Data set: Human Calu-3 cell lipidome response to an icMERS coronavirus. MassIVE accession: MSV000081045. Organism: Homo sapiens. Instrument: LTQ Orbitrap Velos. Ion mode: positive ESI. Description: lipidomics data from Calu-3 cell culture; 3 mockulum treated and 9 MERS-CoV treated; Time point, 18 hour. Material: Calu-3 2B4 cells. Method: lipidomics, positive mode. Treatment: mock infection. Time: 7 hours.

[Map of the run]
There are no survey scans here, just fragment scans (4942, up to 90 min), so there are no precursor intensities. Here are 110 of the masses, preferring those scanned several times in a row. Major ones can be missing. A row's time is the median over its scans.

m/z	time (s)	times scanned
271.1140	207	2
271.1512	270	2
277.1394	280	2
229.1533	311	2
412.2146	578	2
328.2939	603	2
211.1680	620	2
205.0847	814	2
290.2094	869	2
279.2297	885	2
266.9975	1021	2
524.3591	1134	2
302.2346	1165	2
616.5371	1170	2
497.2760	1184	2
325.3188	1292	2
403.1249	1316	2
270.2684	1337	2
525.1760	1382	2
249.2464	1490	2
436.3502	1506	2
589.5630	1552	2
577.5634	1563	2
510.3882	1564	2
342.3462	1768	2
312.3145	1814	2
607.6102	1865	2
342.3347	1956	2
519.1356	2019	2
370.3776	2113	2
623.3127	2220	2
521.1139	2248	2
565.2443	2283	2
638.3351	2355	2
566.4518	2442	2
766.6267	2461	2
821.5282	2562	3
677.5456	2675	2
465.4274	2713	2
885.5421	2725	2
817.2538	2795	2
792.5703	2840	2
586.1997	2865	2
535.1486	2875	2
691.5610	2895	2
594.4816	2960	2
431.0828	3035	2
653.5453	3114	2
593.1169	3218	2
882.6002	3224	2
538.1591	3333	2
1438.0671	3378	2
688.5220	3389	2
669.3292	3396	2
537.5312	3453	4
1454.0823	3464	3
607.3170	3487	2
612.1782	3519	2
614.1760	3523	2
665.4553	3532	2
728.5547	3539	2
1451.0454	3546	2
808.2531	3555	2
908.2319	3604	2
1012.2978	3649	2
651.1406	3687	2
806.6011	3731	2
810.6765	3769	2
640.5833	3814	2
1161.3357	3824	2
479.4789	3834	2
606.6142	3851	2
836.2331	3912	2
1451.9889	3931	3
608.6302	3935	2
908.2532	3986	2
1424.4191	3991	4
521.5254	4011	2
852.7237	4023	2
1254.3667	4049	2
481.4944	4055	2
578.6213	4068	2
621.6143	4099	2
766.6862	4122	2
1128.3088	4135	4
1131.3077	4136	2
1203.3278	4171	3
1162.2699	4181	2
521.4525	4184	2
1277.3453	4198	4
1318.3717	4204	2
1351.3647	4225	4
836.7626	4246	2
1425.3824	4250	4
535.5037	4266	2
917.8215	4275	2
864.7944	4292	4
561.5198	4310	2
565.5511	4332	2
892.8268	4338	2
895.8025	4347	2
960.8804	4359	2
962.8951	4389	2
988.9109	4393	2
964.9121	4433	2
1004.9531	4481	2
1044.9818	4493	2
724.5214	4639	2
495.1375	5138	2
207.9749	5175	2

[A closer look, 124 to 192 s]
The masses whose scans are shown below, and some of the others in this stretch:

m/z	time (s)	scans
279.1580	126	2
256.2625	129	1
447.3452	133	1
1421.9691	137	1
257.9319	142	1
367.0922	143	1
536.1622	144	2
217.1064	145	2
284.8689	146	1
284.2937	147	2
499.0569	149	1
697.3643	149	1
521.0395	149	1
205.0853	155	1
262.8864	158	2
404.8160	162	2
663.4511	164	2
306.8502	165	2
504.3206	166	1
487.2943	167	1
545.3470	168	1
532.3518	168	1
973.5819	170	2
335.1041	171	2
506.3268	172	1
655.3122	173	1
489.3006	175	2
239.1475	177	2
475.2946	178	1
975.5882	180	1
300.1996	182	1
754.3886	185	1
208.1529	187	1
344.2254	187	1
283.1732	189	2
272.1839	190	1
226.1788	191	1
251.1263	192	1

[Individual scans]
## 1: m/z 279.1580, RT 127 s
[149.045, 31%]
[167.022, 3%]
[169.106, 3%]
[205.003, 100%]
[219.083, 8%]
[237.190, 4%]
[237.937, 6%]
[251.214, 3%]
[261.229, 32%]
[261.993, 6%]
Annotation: Ion formula probably C16H23O4+. This scan alone may not settle the call. Some main peaks are unassigned, so the spectrum may be mixed.

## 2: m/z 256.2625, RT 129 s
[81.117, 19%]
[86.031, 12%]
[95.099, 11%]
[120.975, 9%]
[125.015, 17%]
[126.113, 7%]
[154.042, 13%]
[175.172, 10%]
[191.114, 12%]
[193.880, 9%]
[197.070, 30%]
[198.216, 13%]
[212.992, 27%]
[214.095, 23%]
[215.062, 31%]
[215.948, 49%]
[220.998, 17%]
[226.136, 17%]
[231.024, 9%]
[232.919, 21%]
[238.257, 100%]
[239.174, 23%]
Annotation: Ion formula probably C16H34NO+. This scan alone may not settle the call. Some main peaks are unassigned, so the spectrum may be mixed.

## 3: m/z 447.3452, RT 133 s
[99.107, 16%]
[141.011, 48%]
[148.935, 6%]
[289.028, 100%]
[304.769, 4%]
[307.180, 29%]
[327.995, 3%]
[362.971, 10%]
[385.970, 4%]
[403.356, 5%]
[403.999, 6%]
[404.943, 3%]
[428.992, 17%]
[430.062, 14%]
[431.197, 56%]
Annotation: Ion formula probably C28H47O4+. This scan alone may not settle the call. Some main peaks are unassigned, so the spectrum may be mixed.

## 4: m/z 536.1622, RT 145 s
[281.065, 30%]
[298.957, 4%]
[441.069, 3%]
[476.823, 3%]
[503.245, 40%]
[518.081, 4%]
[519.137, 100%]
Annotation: Reads as siloxane background ion. This scan alone may not settle the call.

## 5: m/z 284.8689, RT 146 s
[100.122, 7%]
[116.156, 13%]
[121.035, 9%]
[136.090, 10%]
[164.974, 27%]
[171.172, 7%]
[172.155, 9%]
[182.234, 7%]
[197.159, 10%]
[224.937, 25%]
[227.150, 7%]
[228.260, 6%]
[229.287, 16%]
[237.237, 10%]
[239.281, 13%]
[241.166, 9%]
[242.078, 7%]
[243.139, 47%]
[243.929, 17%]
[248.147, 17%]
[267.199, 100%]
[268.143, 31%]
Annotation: Reads as inorganic or metal-containing ion. This scan alone may not settle the call.

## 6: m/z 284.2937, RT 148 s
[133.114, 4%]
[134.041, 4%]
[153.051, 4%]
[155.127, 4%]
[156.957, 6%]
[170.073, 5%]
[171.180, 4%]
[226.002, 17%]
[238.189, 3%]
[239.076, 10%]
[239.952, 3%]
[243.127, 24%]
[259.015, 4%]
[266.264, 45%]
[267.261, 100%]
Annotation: Ion formula probably C18H38NO+. This scan alone may not settle the call. Some main peaks are unassigned, so the spectrum may be mixed.

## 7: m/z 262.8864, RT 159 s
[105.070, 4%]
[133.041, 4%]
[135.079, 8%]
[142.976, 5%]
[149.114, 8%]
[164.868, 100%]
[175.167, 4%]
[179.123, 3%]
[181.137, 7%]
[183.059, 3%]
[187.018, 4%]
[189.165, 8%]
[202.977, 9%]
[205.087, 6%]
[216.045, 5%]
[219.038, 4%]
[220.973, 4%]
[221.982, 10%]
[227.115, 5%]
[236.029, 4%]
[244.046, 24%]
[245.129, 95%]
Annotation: Reads as inorganic or metal-containing ion. This scan alone may not settle the call.

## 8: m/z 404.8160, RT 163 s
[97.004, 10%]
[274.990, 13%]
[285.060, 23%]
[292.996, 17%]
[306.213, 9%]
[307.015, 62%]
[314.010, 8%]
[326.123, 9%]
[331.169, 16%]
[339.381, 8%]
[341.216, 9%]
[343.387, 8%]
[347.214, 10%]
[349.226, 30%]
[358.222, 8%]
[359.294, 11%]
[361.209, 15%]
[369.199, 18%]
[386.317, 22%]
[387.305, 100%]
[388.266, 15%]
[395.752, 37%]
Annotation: Reads as inorganic or metal-containing ion. This scan alone may not settle the call.

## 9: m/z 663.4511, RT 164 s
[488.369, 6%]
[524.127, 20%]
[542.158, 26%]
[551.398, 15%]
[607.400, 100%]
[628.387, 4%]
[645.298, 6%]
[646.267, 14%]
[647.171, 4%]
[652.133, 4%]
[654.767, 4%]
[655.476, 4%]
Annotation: The ion is C42H64O4P+. This scan alone may not settle the call. Some main peaks are unassigned, so the spectrum may be mixed.

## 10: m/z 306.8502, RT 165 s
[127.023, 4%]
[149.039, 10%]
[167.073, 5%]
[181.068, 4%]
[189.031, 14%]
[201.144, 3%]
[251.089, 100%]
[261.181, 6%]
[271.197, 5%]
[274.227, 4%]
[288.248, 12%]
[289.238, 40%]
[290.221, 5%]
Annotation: Reads as inorganic or metal-containing ion. This scan alone may not settle the call.

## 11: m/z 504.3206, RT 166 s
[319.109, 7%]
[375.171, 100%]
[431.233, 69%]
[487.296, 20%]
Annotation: Ion formula probably C29H47NO4P+.
Candidates for C29H43O4P [M+NH4]+, with the chance of each: CC(C)(C)c1cc2c(c(C(C)(C)C)c1)OP(=O)(O)Oc1c(cc(C(C)(C)C)cc1C(C)(C)C)C2, p=0.47; not listed, p=0.53
Peak assignments: 319.109 C17H20O4P+; 375.171 C21H28O4P+; 431.233 C25H36O4P+ (C4H11N lost); 487.296 C29H44O4P+ (NH3 lost)

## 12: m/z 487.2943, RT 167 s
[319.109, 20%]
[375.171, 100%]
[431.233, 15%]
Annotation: Tentatively CC(C)(C)c1cc2c(c(C(C)(C)C)c1)OP(=O)(O)Oc1c(cc(C(C)(C)C)cc1C(C)(C)C)C2 (C29H43O4P, [M+H]+).
Candidates for C29H43O4P [M+H]+, with the chance of each: CC(C)(C)c1cc2c(c(C(C)(C)C)c1)OP(=O)(O)Oc1c(cc(C(C)(C)C)cc1C(C)(C)C)C2, p=0.54; CC(C)(C)c1ccc2c(C(C)(C)C)c1Cc1c(C(C)(C)C)ccc(c1C(C)(C)C)OP(=O)(O)O2, p=0.04; COP1(=O)Oc2c(cc(C(C)(C)C)cc2C(C)(C)C)-c2cc(C(C)(C)C)cc(C(C)(C)C)c2O1, p=0.04; CC(C)(C)c1cc2c(c(C(C)(C)C)c1)Cc1c(cc(C(C)(C)C)cc1C(C)(C)C)OP(=O)(O)O2, p=0.04; not listed, p=0.34
Peak assignments: 319.109 C17H20O4P+; 375.171 C21H28O4P+; 431.233 C25H36O4P+ (C4H8 lost)

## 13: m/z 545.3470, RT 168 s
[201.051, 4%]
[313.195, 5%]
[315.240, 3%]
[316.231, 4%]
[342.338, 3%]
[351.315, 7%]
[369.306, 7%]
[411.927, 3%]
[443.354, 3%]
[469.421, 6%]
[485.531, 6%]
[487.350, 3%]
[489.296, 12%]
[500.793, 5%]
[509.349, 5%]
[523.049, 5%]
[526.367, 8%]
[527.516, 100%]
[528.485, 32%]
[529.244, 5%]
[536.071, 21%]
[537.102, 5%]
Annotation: Ion formula probably C31H50N2O4P+. Another ion of the same compound would help confirm this. Some main peaks are unassigned, so the spectrum may be mixed.

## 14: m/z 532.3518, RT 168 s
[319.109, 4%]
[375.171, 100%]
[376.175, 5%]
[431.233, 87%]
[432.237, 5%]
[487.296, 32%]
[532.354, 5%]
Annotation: Mass differences fit C2H7N to 487.296. Formula candidates: C31H51NO4P+, score 0.28. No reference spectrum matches.

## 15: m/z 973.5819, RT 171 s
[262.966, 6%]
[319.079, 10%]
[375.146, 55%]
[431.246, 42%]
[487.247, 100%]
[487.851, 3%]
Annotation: Ion formula probably C58H87O8P2+. This scan alone may not settle the call.
Peak assignments: 431.246 C22H41O4P2+; 487.247 C31H35O5+

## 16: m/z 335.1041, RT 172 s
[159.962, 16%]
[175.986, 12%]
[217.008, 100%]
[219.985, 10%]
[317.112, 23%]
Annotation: The ion is C16H19N2O4S+. This scan alone may not settle the call.

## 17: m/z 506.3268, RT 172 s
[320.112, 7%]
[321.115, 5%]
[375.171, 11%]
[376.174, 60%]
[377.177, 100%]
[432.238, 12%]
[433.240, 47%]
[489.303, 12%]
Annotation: Ion formula probably C29H47NO4P+. What was isolated is the M+2 isotope of that ion.

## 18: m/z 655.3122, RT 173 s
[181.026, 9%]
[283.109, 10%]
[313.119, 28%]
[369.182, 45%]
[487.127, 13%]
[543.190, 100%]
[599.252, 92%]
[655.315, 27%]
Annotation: Mass differences fit C4H8 to 599.252. Formula candidates: C40H44N2NaO5+, score 0.20. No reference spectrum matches.

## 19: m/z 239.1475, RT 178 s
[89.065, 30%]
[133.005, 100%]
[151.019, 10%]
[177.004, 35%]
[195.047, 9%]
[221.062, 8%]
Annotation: The ion is C10H23O6+. This scan alone may not settle the call. Some main peaks are unassigned, so the spectrum may be mixed.

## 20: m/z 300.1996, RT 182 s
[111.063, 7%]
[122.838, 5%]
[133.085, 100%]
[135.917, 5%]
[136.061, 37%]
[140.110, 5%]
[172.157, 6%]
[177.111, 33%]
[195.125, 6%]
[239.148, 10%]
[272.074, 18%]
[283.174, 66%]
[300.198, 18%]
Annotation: [M+NH4]+ of C12H26O7: Hexaethylene glycol, OCCOCCOCCOCCOCCOCCO. This scan alone may not settle the call.
Candidates for C12H26O7 [M+NH4]+, with the chance of each: Hexaethylene glycol, OCCOCCOCCOCCOCCOCCO, p=0.90; not listed, p=0.10
Peak assignments: 133.085 C6H13O3+ (*CCOCCOCCO); 239.148 C10H23O6+ (*OCCOCCOCCOCCOCCO); 283.174 C12H27O7+ (NH3 lost); 300.198 C12H30NO7+ (precursor)

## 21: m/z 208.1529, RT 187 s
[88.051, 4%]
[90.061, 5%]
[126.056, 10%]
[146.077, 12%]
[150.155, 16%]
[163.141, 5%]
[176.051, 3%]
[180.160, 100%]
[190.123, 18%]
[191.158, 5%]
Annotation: Ion formula probably C9H22NO4+. This scan alone may not settle the call.

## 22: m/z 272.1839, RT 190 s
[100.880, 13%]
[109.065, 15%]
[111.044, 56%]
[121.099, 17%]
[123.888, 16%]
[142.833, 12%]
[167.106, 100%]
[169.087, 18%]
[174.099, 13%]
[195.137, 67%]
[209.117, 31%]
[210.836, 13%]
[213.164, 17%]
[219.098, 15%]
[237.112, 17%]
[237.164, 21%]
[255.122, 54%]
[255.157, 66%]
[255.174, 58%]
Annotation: Ion formula probably C14H26NO4+.

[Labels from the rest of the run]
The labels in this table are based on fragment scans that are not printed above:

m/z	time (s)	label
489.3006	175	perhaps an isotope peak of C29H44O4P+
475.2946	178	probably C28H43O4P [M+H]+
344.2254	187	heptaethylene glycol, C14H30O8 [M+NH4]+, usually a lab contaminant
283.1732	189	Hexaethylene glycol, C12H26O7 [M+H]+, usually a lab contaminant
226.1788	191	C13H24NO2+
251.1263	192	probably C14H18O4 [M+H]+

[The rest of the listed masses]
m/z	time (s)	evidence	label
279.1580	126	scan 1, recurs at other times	tentatively C16H23O4+ (the spectrum may be mixed) (perhaps background, or a peak's tail)
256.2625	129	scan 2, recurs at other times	tentatively C16H34NO+ (the spectrum may be mixed) (perhaps background, or a peak's tail)
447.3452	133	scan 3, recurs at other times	tentatively C28H47O4+ (the spectrum may be mixed) (perhaps background, or a peak's tail)
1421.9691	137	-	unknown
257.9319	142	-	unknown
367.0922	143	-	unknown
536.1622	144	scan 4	probably a siloxane background ion
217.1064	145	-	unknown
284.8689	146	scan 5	probably an inorganic or metal-containing ion
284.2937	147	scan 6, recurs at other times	tentatively C18H38NO+ (the spectrum may be mixed) (perhaps background, or a peak's tail)
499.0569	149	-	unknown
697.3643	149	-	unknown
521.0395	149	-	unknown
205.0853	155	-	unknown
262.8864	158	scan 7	probably an inorganic or metal-containing ion
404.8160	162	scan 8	probably an inorganic or metal-containing ion
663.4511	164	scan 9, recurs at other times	probably C42H64O4P+ (the spectrum may be mixed) (perhaps background, or a peak's tail)
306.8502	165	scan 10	probably an inorganic or metal-containing ion
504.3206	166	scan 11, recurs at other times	tentatively C29H47NO4P+ (perhaps background, or a peak's tail)
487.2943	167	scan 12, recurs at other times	tentatively CC(C)(C)c1cc2c(c(C(C)(C)C)c1)OP(=O)(O)Oc1c(cc(C(C)(C)C)cc1C(C)(C)C)C2, C29H43O4P [M+H]+, usually a lab contaminant (perhaps background, or a peak's tail)
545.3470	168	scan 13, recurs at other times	tentatively C31H50N2O4P+ (the spectrum may be mixed) (perhaps background, or a peak's tail)
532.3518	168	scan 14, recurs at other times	unknown (perhaps background, or a peak's tail)
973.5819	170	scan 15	tentatively C58H87O8P2+
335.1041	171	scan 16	probably C16H19N2O4S+
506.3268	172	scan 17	perhaps an isotope peak of C29H47NO4P+
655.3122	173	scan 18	unknown
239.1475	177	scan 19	probably C10H23O6+ (the spectrum may be mixed)
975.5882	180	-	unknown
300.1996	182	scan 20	likely Hexaethylene glycol, C12H26O7 [M+NH4]+, usually a lab contaminant
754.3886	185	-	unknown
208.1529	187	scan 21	tentatively C9H22NO4+
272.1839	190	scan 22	tentatively C14H26NO4+